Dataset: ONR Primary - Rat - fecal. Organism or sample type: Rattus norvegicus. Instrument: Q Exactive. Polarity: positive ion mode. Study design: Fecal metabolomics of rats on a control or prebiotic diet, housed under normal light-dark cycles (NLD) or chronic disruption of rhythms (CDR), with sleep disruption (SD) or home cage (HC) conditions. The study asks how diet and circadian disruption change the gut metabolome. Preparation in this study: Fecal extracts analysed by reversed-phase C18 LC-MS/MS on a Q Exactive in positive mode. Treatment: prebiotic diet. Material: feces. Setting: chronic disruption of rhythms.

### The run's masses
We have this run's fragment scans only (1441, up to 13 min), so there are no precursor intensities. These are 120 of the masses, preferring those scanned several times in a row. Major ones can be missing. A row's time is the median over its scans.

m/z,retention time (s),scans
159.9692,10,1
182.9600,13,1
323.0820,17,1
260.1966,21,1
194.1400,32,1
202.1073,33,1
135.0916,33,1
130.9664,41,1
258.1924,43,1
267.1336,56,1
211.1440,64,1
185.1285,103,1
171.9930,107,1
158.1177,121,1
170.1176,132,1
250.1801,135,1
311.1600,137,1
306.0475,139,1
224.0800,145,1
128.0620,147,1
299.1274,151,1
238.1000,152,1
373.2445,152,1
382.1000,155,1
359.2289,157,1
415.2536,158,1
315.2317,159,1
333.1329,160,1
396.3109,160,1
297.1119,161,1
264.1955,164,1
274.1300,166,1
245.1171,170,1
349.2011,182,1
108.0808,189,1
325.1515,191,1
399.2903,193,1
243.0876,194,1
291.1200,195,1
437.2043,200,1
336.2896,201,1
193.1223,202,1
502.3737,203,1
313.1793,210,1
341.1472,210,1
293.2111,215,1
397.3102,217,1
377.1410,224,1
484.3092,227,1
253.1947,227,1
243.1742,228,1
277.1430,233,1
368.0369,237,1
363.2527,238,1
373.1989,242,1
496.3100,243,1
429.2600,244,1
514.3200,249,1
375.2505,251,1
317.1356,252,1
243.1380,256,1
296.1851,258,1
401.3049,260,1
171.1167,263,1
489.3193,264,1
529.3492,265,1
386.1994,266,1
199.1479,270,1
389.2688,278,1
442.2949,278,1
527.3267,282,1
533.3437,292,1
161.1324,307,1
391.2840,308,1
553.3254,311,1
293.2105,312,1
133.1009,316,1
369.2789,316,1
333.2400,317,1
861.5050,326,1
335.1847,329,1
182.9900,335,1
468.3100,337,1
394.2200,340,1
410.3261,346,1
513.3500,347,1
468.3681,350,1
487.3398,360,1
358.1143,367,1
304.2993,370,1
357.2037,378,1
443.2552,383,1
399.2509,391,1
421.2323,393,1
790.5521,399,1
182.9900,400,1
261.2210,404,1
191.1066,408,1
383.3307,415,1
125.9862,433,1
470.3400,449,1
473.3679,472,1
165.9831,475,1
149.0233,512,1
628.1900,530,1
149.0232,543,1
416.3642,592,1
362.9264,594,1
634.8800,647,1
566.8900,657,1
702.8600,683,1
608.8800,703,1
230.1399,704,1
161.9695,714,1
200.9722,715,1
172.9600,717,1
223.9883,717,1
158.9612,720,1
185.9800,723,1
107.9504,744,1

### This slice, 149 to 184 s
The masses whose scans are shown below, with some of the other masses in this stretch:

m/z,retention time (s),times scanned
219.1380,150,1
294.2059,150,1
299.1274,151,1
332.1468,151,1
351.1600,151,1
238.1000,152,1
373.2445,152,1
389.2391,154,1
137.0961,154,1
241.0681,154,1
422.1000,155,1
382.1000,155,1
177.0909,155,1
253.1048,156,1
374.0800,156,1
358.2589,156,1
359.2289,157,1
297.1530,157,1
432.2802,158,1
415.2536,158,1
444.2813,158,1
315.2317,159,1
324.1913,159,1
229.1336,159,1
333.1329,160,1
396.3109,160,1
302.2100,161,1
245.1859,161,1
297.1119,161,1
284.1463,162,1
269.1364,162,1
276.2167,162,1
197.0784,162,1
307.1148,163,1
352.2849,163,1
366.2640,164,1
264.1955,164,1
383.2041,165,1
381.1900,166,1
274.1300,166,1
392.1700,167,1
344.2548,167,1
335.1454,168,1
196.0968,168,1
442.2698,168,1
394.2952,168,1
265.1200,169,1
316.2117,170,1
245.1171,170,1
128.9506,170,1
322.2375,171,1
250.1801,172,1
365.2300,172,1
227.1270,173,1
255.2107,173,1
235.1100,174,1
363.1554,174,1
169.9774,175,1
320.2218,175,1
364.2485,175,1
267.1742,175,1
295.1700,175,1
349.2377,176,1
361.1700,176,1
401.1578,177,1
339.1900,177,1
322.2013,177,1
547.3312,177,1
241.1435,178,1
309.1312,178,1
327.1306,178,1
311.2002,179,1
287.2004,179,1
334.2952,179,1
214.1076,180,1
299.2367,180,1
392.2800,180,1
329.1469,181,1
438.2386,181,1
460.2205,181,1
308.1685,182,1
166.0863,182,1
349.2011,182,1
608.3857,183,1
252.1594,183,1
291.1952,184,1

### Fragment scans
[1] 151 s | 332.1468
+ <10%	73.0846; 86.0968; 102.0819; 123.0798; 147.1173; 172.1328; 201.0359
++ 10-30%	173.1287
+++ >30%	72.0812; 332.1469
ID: C16H23NNaO5+; most likely C16H23NO5 as [M+Na]+. No structure assigned. This ion alone may not settle the call.
Annotated peaks:
- 72.0812 C4H10N+
- 86.0968 C5H12N+
- 123.0798 C8H11O+
- 147.1173 C11H15+ (C5H8NNaO5 lost)
- 172.1328 C9H18NO2+ (C7H5NaO3 lost)
- 332.1469 precursor

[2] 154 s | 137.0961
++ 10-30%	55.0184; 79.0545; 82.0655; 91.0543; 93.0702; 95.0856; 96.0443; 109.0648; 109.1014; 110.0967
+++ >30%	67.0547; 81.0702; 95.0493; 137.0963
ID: Composition C9H13O+; not identified further.
Annotated peaks:
- 55.0184 C3H3O+ (C6H10 lost)
- 67.0547 C5H7+ (C4H6O lost)
- 79.0545 C6H7+ (C3H6O lost)
- 81.0702 C6H9+ (C3H4O lost)
- 91.0543 C7H7+ (C2H6O lost)
- 93.0702 C7H9+ (C2H4O lost)
- 95.0493 C6H7O+ (C3H6 lost)
- 95.0856 C7H11+ (C2H2O lost)
- 109.0648 C7H9O+ (C2H4 lost)
- 109.1014 C8H13+ (CO lost)
- 137.0963 precursor

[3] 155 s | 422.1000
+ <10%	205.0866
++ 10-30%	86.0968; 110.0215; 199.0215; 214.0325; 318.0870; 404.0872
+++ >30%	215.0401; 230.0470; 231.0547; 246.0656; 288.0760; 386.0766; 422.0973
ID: Small ions: 86.0968 C5H12N+.

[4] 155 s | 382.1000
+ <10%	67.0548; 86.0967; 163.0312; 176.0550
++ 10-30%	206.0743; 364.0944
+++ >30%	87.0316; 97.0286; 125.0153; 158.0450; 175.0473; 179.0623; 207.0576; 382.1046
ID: Small ions: 97.0286 C5H5O2+, 67.0548 C5H7+.

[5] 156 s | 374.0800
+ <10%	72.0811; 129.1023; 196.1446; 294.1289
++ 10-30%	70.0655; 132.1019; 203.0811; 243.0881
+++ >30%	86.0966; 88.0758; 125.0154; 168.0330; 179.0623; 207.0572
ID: Small ions: 132.1019 C6H14NO2+, 129.1023 C6H13N2O+, 88.0758 C4H10NO+, 86.0966 C5H12N+, 72.0811 C4H10N+, 70.0655 C4H8N+. Often a marker: 86.0966 (leucine or isoleucine immonium), 70.0655 (proline immonium); isomers are possible.

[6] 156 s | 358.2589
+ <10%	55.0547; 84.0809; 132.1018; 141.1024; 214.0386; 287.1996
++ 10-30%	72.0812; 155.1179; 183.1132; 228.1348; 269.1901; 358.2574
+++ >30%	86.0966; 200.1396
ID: Small ions: 155.1179 C8H15N2O+, 141.1024 C7H13N2O+, 86.0966 C5H12N+, 72.0812 C4H10N+, 55.0547 C4H7+. Often a marker: 86.0966 (leucine or isoleucine immonium); isomers are possible.

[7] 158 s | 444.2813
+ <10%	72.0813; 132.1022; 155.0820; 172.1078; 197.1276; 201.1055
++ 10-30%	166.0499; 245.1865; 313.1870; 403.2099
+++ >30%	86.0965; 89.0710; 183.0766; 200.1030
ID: C20H38N5O6+; most likely C20H37N5O6 as [M+H]+. No structure assigned.
Ranked candidates for C20H37N5O6 [M+H]+:
- CC(C)CC(NC(=O)C(CC(C)C)NC(=O)C(CCC(N)=O)NC(=O)C(C)N)C(=O)O (in silico) (7%)
- CCC(C)C(NC(=O)C(CC(C)C)NC(=O)C(CCC(N)=O)NC(=O)C(C)N)C(=O)O (in silico) (3%)
- other (90%)
Annotated peaks:
- 86.0965 C5H12N+
- 89.0710 C3H9N2O+
- 132.1022 C6H14NO2+
- 166.0499 C8H8NO3+
- 183.0766 C8H11N2O3+
- 200.1030 C8H14N3O3+
- 245.1865 C12H25N2O3+ (C8H13N3O3 lost)
- 313.1870 C14H25N4O4+ (C6H13NO2 lost)

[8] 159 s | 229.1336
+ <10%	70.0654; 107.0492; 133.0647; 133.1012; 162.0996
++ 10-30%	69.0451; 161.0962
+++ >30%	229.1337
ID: C14H17N2O+; most likely C14H16N2O as [M+H]+. No structure assigned.
Annotated peaks:
- 69.0451 C3H5N2+ (C11H12O lost)
- 107.0492 C7H7O+ (C7H10N2 lost)
- 133.0647 C9H9O+ (C5H8N2 lost)
- 161.0962 C11H13O+ (C3H4N2 lost)
- 229.1337 precursor

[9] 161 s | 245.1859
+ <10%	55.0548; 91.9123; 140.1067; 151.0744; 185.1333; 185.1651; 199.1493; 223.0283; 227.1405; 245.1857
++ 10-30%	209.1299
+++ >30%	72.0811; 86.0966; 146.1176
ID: C12H25N2O3+; most likely C12H24N2O3 as [M+H]+. No structure assigned. Likely class: Carboxylic acids and derivatives.
Annotated peaks:
- 72.0811 C4H10N+ (C8H15NO3 lost)
- 86.0966 C5H12N+ (C7H13NO3 lost)
- 146.1176 C7H16NO2+ (C5H9NO lost)
- 185.1651 C10H21N2O+ (C2H4O2 lost)
- 245.1857 precursor

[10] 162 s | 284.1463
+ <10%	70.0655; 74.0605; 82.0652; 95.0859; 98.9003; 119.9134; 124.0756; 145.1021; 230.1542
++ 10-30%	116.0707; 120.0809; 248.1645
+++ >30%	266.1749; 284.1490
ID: Small ions: 120.0809 C8H10N+, 116.0707 C5H10NO2+, 95.0859 C7H11+, 82.0652 C5H8N+, 74.0605 C3H8NO+, 70.0655 C4H8N+. Often a marker: 120.0809 (phenylalanine immonium); isomers are possible.

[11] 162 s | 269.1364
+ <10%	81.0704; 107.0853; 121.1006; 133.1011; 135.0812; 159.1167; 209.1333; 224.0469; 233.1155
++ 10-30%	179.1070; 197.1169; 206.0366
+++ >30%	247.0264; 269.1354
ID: Small ions: 159.1167 C12H15+, 133.1011 C10H13+, 121.1006 C9H13+, 107.0853 C8H11+, 81.0704 C6H9+.

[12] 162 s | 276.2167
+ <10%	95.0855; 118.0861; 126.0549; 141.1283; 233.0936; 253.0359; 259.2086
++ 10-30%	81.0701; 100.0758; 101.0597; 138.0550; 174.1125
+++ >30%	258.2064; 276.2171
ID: C14H30NO4+; most likely C14H29NO4 as [M+H]+. No structure assigned.
Annotated peaks:
- 81.0701 C6H9+
- 95.0855 C7H11+
- 100.0758 C5H10NO+ (C9H20O3 lost)
- 101.0597 C5H9O2+ (C9H21NO2 lost)
- 118.0861 C5H12NO2+ (C9H18O2 lost)
- 126.0549 C6H8NO2+
- 141.1283 C9H17O+ (C5H13NO3 lost)
- 174.1125 C8H16NO3+ (C6H14O lost)
- 258.2064 C14H28NO3+ (H2O lost)
- 276.2171 precursor

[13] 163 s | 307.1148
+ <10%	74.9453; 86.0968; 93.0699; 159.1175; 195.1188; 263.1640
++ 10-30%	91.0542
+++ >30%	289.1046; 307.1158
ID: Best formula C12H14N6O4 as [M+H]+; not identified further.
Annotated peaks:
- 91.0542 C7H7+
- 93.0699 C7H9+
- 289.1046 C12H13N6O3+ (H2O lost)
- 307.1158 precursor

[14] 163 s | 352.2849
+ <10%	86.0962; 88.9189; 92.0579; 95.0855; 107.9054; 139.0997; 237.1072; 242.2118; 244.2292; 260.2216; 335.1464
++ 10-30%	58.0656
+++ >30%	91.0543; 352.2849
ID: Composition C21H38NO3+; not identified further. Likely class: Benzene and substituted derivatives.
Annotated peaks:
- 58.0656 C3H8N+
- 86.0962 C5H12N+
- 91.0543 C7H7+
- 95.0855 C7H11+
- 242.2118 C14H28NO2+ (C7H10O lost)
- 260.2216 C14H30NO3+ (C7H8 lost)
- 352.2849 precursor

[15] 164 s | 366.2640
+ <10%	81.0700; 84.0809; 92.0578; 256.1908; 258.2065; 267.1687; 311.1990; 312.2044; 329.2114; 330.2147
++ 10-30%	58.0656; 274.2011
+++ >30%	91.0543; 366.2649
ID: Ion formula probably C21H36NO4+.
Annotated peaks:
- 58.0656 C3H8N+
- 81.0700 C6H9+
- 91.0543 C7H7+
- 256.1908 C14H26NO3+ (C7H10O lost)
- 258.2065 C14H28NO3+ (C7H8O lost)
- 274.2011 C14H28NO4+ (C7H8 lost)
- 366.2649 precursor

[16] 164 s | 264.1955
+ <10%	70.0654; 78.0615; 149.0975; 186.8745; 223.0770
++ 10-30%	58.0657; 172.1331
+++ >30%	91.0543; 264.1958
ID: C16H26NO2+; most likely C16H26NO2 as [M]+. No structure assigned. Likely class: Benzene and substituted derivatives.
Ranked candidates for C16H26NO2 [M]+:
- C[N+](C)(CCCCCCC(=O)O)Cc1ccccc1 (in silico) (18%)
- other (82%)
Annotated peaks:
- 58.0657 C3H8N+
- 70.0654 C4H8N+ (C12H18O2 lost)
- 91.0543 C7H7+ (C9H19NO2 lost)
- 172.1331 C9H18NO2+ (C7H8 lost)
- 264.1958 precursor

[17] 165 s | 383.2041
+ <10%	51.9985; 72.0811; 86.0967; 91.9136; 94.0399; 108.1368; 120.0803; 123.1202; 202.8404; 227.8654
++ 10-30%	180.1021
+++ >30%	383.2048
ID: Ion formula probably C19H28N4NaO3+. This ion alone may not settle the call.
Annotated peaks:
- 72.0811 C4H10N+
- 86.0967 C5H12N+
- 94.0399 C4H4N3+
- 120.0803 C8H10N+
- 180.1021 C10H14NO2+
- 383.2048 precursor

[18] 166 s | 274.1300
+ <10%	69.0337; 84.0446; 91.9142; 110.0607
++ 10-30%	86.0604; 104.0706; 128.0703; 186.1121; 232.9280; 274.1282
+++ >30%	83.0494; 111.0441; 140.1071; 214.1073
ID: Composition C12H20NO6+; not identified further.
Annotated peaks:
- 69.0337 C4H5O+
- 83.0494 C5H7O+ (C7H13NO5 lost)
- 84.0446 C4H6NO+ (C8H14O5 lost)
- 86.0604 C4H8NO+ (C8H12O5 lost)
- 104.0706 C4H10NO2+ (C8H10O4 lost)
- 110.0607 C6H8NO+ (C6H12O5 lost)
- 111.0441 C6H7O2+ (C6H13NO4 lost)
- 128.0703 C6H10NO2+ (C6H10O4 lost)
- 140.1071 C8H14NO+ (C4H6O5 lost)
- 186.1121 C9H16NO3+ (C3H4O3 lost)
- 214.1073 C10H16NO4+ (C2H4O2 lost)
- 274.1282 precursor

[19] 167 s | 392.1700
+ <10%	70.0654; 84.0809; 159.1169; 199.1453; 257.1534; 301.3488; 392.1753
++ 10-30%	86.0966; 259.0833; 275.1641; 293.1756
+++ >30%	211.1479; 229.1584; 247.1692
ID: Precursor ion composition C20H26NO7+; no structure assigned.
Annotated peaks:
- 159.1169 C12H15+
- 211.1479 C16H19+ (C4H7NO7 lost)
- 229.1584 C16H21O+ (C4H5NO6 lost)
- 247.1692 C16H23O2+ (C4H3NO5 lost)
- 257.1534 C17H21O2+ (C3H5NO5 lost)
- 259.0833 C14H13NO4+•
- 275.1641 C17H23O3+ (C3H3NO4 lost)
- 293.1756 C17H25O4+ (C3HNO3 lost)
- 392.1753 precursor

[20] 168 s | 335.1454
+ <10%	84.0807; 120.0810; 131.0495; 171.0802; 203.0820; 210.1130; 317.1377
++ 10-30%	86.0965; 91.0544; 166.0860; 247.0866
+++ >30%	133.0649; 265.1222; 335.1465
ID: Ion formula probably C14H27N2O3S2+. This spectrum alone may not be enough to confirm it.
Ranked candidates for C14H26N2O3S2 [M+H]+:
- Lipoyllysine, NC(CCCCNC(=O)CCCCC1CCSS1)C(=O)O (28%)
- other (72%)
Annotated peaks:
- 84.0807 C5H10N+
- 86.0965 C5H12N+
- 91.0544 C7H7+
- 120.0810 C8H10N+
- 131.0495 C9H7O+
- 133.0649 C9H9O+
- 166.0860 C9H12NO2+
- 171.0802 C12H11O+
- 210.1130 C11H16NO3+
- 335.1465 precursor

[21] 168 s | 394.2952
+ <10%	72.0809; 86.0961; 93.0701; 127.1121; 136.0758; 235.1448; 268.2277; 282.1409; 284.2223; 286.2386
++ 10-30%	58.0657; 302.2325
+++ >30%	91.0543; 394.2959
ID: Ion formula probably C23H40NO4+.
Annotated peaks:
- 58.0657 C3H8N+
- 72.0809 C4H10N+
- 91.0543 C7H7+
- 136.0758 C8H10NO+
- 286.2386 C16H32NO3+ (C7H8O lost)
- 302.2325 C16H32NO4+ (C7H8 lost)
- 394.2959 precursor

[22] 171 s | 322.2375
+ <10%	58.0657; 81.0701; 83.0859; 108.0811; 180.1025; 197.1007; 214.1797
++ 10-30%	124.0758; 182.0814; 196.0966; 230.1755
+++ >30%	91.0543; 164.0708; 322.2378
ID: C19H32NO3+; most likely C19H32NO3 as [M]+. No structure assigned.
Ranked candidates for C19H32NO3 [M]+:
- C[N+](C)(CCCCCCCCC(O)C(=O)O)Cc1ccccc1 (in silico) (20%)
- other (80%)
Annotated peaks:
- 58.0657 C3H8N+
- 81.0701 C6H9+
- 83.0859 C6H11+
- 91.0543 C7H7+
- 108.0811 C7H10N+
- 124.0758 C7H10NO+ (C12H22O2 lost)
- 164.0708 C9H10NO2+ (C10H22O lost)
- 180.1025 C10H14NO2+ (C9H18O lost)
- 182.0814 C9H12NO3+ (C10H20 lost)
- 196.0966 C10H14NO3+ (C9H18 lost)
- 214.1797 C12H24NO2+ (C7H8O lost)
- 230.1755 C12H24NO3+ (C7H8 lost)
- 322.2378 precursor

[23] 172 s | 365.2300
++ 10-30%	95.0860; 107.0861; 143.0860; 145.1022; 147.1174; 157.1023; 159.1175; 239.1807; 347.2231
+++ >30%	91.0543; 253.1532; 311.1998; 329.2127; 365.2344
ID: Composition C21H33O5+; not identified further.
Ranked candidates for C21H32O5 [M+H]+:
- 3a,11b,21-Trihydroxy-20-oxo-5b-pregnan-18-al, CC12CCC(O)CC1CCC1C2C(O)CC2(C=O)C(C(=O)CO)CCC12 (8%)
- Tetrahydrocortisone, CC12CCC(O)CC1CCC1C2C(=O)CC2(C)C1CCC2(O)C(=O)CO (8%)
- Tetrahydroaldosterone, CC12CCC(O)CC1CCC1C2C2CC3(C(O)O2)C(C(=O)CO)CCC13 (3%)
- other (81%)
Annotated peaks:
- 91.0543 C7H7+
- 95.0860 C7H11+
- 107.0861 C8H11+
- 143.0860 C11H11+
- 145.1022 C11H13+
- 147.1174 C11H15+
- 157.1023 C12H13+
- 159.1175 C12H15+
- 239.1807 C18H23+
- 311.1998 C21H27O2+ (3 H2O lost)
- 329.2127 C21H29O3+ (2 H2O lost)
- 347.2231 C21H31O4+ (H2O lost)
- 365.2344 precursor

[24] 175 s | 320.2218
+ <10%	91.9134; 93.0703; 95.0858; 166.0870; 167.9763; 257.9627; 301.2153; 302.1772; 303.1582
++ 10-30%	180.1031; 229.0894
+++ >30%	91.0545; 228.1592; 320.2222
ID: Ion formula probably C19H30NO3+.
Annotated peaks:
- 91.0545 C7H7+
- 93.0703 C7H9+
- 95.0858 C7H11+
- 166.0870 C9H12NO2+ (C10H18O lost)
- 180.1031 C10H14NO2+ (C9H16O lost)
- 228.1592 C12H22NO3+ (C7H8 lost)
- 320.2222 precursor

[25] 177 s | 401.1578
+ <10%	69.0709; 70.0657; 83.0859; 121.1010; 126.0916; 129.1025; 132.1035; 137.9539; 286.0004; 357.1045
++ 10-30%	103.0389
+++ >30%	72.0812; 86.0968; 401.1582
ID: Small ions: 129.1025 C6H13N2O+, 126.0916 C7H12NO+, 121.1010 C9H13+, 103.0389 C4H7O3+, 86.0968 C5H12N+, 83.0859 C6H11+, 72.0812 C4H10N+, 70.0657 C4H8N+. Often a marker: 86.0968 (leucine or isoleucine immonium), 70.0657 (proline immonium); isomers are possible.

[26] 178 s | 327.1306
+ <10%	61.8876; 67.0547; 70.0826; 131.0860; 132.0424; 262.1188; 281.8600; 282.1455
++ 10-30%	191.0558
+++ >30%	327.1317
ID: C16H20N2NaO4+; most likely C16H20N2O4 as [M+Na]+. No structure assigned. This ion alone may not settle the call.
Annotated peaks:
- 67.0547 C5H7+
- 131.0860 C10H11+ (C6H9N2NaO4 lost)
- 132.0424 C6H7NNaO+ (C10H13NO3 lost)
- 191.0558 C8H10NNaO3+•
- 327.1317 precursor

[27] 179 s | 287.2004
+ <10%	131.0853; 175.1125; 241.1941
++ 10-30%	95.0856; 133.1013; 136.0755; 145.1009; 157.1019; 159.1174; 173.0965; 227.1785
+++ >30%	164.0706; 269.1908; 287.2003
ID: Composition C19H27O2+; not identified further.
Ranked candidates for C19H28O3 [M+H-H2O]+:
- 11-Ketoandrosterone, CC12CC(=O)C3C(CCC4CC(O)CCC43C)C1CCC2=O (41%)
- CC12CCC3C(CC(=O)C4(O)CCCCC34C)C1CCC2=O (3%)
- other (56%)
Annotated peaks:
- 95.0856 C7H11+ (C12H16O2 lost)
- 131.0853 C10H11+ (C9H16O2 lost)
- 133.1013 C10H13+ (C9H14O2 lost)
- 145.1009 C11H13+ (C8H14O2 lost)
- 157.1019 C12H13+ (C7H14O2 lost)
- 159.1174 C12H15+ (C7H12O2 lost)
- 173.0965 C12H13O+ (C7H14O lost)
- 175.1125 C12H15O+ (C7H12O lost)
- 269.1908 C19H25O+ (H2O lost)
- 287.2003 precursor

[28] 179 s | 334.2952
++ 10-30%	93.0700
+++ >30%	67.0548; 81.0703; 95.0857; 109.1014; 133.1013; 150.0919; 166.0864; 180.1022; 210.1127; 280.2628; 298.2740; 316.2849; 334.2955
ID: Ion formula probably C18H40NO4+.
Annotated peaks:
- 67.0548 C5H7+
- 81.0703 C6H9+
- 93.0700 C7H9+
- 95.0857 C7H11+
- 109.1014 C8H13+
- 133.1013 C10H13+
- 280.2628 C18H34NO+ (3 H2O lost)
- 298.2740 C18H36NO2+ (2 H2O lost)
- 316.2849 C18H38NO3+ (H2O lost)
- 334.2955 precursor

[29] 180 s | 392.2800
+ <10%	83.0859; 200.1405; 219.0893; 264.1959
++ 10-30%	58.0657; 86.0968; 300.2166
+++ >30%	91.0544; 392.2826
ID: Tentative formulas, best first: C23H38NO4+, score 0.89. If C23H38NO4+: assigned product ions: 300.2166 C16H30NO4+, 264.1959 C16H26NO2+, 91.0544 C7H7+, 86.0968 C5H12N+, 83.0859 C6H11+, 58.0657 C3H8N+.

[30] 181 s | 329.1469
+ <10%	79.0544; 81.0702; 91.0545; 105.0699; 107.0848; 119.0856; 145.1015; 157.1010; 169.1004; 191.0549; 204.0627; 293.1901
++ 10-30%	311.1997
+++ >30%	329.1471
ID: Ion formula probably C16H22N2NaO4+. This scan alone may not settle the call.
Ranked candidates for C16H22N2O4 [M+Na]+:
- inproquone, CCCOC1=C(N2CC2)C(=O)C(OCCC)=C(N2CC2)C1=O (11%)
- COc1ccc(CC2NC(=O)C(CC(C)C)NC2=O)cc1O (3%)
- other (86%)
Annotated peaks:
- 79.0544 C6H7+
- 81.0702 C6H9+
- 91.0545 C7H7+
- 105.0699 C8H9+
- 107.0848 C8H11+
- 119.0856 C9H11+
- 145.1015 C11H13+ (C5H9N2NaO4 lost)
- 157.1010 C12H13+ (C4H9N2NaO4 lost)
- 169.1004 C13H13+ (C3H9N2NaO4 lost)
- 191.0549 C8H10NNaO3+•
- 204.0627 C9H11NNaO3+ (C7H11NO lost)
- 329.1471 precursor

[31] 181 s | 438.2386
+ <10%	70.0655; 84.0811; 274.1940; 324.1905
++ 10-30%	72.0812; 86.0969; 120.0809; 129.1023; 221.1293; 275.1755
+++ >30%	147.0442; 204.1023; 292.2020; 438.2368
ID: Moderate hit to Dicoumaroyl Spermidine, O=C(C=Cc1ccc(O)cc1)NCCCCNCCCNC(=O)C=Cc1ccc(O)cc1; C25H31N3O4 as [M+H]+. The formula is firmer than the structure. Belongs to Benzenoids / Benzene and substituted derivatives.
Annotated peaks:
- 72.0812 C4H10N+
- 147.0442 C9H7O2+
- 204.1023 C12H14NO2+
- 221.1293 C12H17N2O2+
- 275.1755 C16H23N2O2+ (C9H9NO2 lost)
- 292.2020 C16H26N3O2+ (C9H6O2 lost)
- 438.2368 precursor

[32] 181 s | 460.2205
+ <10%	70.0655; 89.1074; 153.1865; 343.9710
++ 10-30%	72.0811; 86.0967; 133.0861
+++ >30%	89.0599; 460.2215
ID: Comes out with scan 31, and the two masses fit one molecule, C25H31N3O4, as [M+H]+ there and [M+Na]+ here. The ion is then C25H31N3NaO4+.
Annotated peaks:
- 70.0655 C4H8N+
- 72.0811 C4H10N+
- 86.0967 C5H12N+
- 89.1074 C4H13N2+
- 460.2215 precursor

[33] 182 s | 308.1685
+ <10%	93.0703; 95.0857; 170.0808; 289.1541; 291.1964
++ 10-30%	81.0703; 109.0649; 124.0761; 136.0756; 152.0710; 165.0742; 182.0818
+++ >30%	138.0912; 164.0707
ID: Tentative formulas, best first: C17H26NO2S+, score 0.11. Small ions: 152.0710 C8H10NO2+, 124.0761 C7H10NO+, 109.0649 C7H9O+, 95.0857 C7H11+, 93.0703 C7H9+, 81.0703 C6H9+.

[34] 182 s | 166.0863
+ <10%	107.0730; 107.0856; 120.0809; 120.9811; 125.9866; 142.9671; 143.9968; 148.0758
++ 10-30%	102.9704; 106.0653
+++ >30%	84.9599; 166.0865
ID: Composition C9H12NO2+; not identified further. Some main peaks are unassigned, so the spectrum may be mixed.

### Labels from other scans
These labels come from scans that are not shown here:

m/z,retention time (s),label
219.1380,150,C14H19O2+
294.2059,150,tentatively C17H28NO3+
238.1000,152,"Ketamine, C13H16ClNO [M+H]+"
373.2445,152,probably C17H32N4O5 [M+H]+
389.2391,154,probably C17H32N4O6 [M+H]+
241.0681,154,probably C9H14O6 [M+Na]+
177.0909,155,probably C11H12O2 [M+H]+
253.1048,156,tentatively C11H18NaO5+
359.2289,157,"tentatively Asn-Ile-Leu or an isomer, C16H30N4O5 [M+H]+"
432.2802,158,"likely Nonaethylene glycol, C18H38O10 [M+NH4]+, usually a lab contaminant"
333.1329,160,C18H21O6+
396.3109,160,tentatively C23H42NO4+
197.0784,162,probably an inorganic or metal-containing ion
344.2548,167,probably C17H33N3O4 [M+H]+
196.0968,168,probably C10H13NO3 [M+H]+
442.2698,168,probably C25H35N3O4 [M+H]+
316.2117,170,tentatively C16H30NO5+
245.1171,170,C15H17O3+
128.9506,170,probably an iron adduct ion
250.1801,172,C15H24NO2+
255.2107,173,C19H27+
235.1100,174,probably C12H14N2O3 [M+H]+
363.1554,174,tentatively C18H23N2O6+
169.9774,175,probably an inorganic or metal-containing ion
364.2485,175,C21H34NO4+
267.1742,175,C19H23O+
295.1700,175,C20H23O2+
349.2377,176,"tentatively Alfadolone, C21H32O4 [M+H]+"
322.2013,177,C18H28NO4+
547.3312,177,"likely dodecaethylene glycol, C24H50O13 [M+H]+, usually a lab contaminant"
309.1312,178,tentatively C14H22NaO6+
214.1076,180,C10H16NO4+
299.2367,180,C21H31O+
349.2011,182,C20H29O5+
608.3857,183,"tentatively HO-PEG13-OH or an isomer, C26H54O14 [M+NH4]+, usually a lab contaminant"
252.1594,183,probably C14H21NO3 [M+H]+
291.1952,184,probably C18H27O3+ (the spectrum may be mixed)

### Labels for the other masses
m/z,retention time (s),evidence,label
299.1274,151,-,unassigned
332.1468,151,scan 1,probably C16H23NO5 [M+Na]+
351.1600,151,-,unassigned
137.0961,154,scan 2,C9H13O+
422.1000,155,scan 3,unassigned
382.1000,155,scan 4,unassigned
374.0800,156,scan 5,unassigned
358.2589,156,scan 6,unassigned
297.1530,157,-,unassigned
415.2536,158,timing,"probably [M+H]+ of the molecule that gives 432.2802 (likely Nonaethylene glycol), usually a lab contaminant"
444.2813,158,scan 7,probably C20H37N5O6 [M+H]+
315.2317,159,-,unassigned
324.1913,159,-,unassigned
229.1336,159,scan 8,probably C14H16N2O [M+H]+
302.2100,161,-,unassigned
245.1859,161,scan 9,probably C12H24N2O3 [M+H]+
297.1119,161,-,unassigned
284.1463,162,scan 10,unassigned
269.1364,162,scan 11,unassigned
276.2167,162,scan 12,probably C14H29NO4 [M+H]+
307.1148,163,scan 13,probably C12H14N6O4 [M+H]+
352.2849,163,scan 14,C21H38NO3+
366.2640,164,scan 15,tentatively C21H36NO4+
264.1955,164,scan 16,probably C16H26NO2 [M]+
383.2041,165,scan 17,tentatively C19H28N4NaO3+
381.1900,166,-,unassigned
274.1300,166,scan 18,C12H20NO6+
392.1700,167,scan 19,C20H26NO7+
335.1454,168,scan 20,tentatively C14H27N2O3S2+
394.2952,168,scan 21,tentatively C23H40NO4+
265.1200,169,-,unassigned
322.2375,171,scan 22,probably C19H32NO3 [M]+
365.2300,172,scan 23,C21H33O5+
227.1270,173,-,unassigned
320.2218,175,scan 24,tentatively C19H30NO3+
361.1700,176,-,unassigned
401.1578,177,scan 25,unassigned
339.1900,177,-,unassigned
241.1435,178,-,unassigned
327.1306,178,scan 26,probably C16H20N2O4 [M+Na]+
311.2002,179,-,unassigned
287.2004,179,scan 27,C19H27O2+
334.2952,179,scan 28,tentatively C18H40NO4+
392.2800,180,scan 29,unassigned
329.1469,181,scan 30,tentatively C16H22N2NaO4+
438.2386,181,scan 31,"tentatively Dicoumaroyl Spermidine or an isomer, C25H31N3O4 [M+H]+"
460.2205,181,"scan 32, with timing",probably [M+Na]+ of the molecule that gives 438.2386 (tentatively Dicoumaroyl Spermidine or an isomer)
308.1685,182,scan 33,unassigned
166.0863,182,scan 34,probably C9H12NO2+ (the spectrum may be mixed)

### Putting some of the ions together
- At 158 s, 2 masses probably come from one molecule, likely Nonaethylene glycol (C18H38O10), usually a lab contaminant: 432.2802 [M+NH4]+ and 415.2536 [M+H]+.
- At 181 s, 2 masses probably come from one molecule, tentatively Dicoumaroyl Spermidine or an isomer (C25H31N3O4): 438.2386 [M+H]+ and 460.2205 [M+Na]+.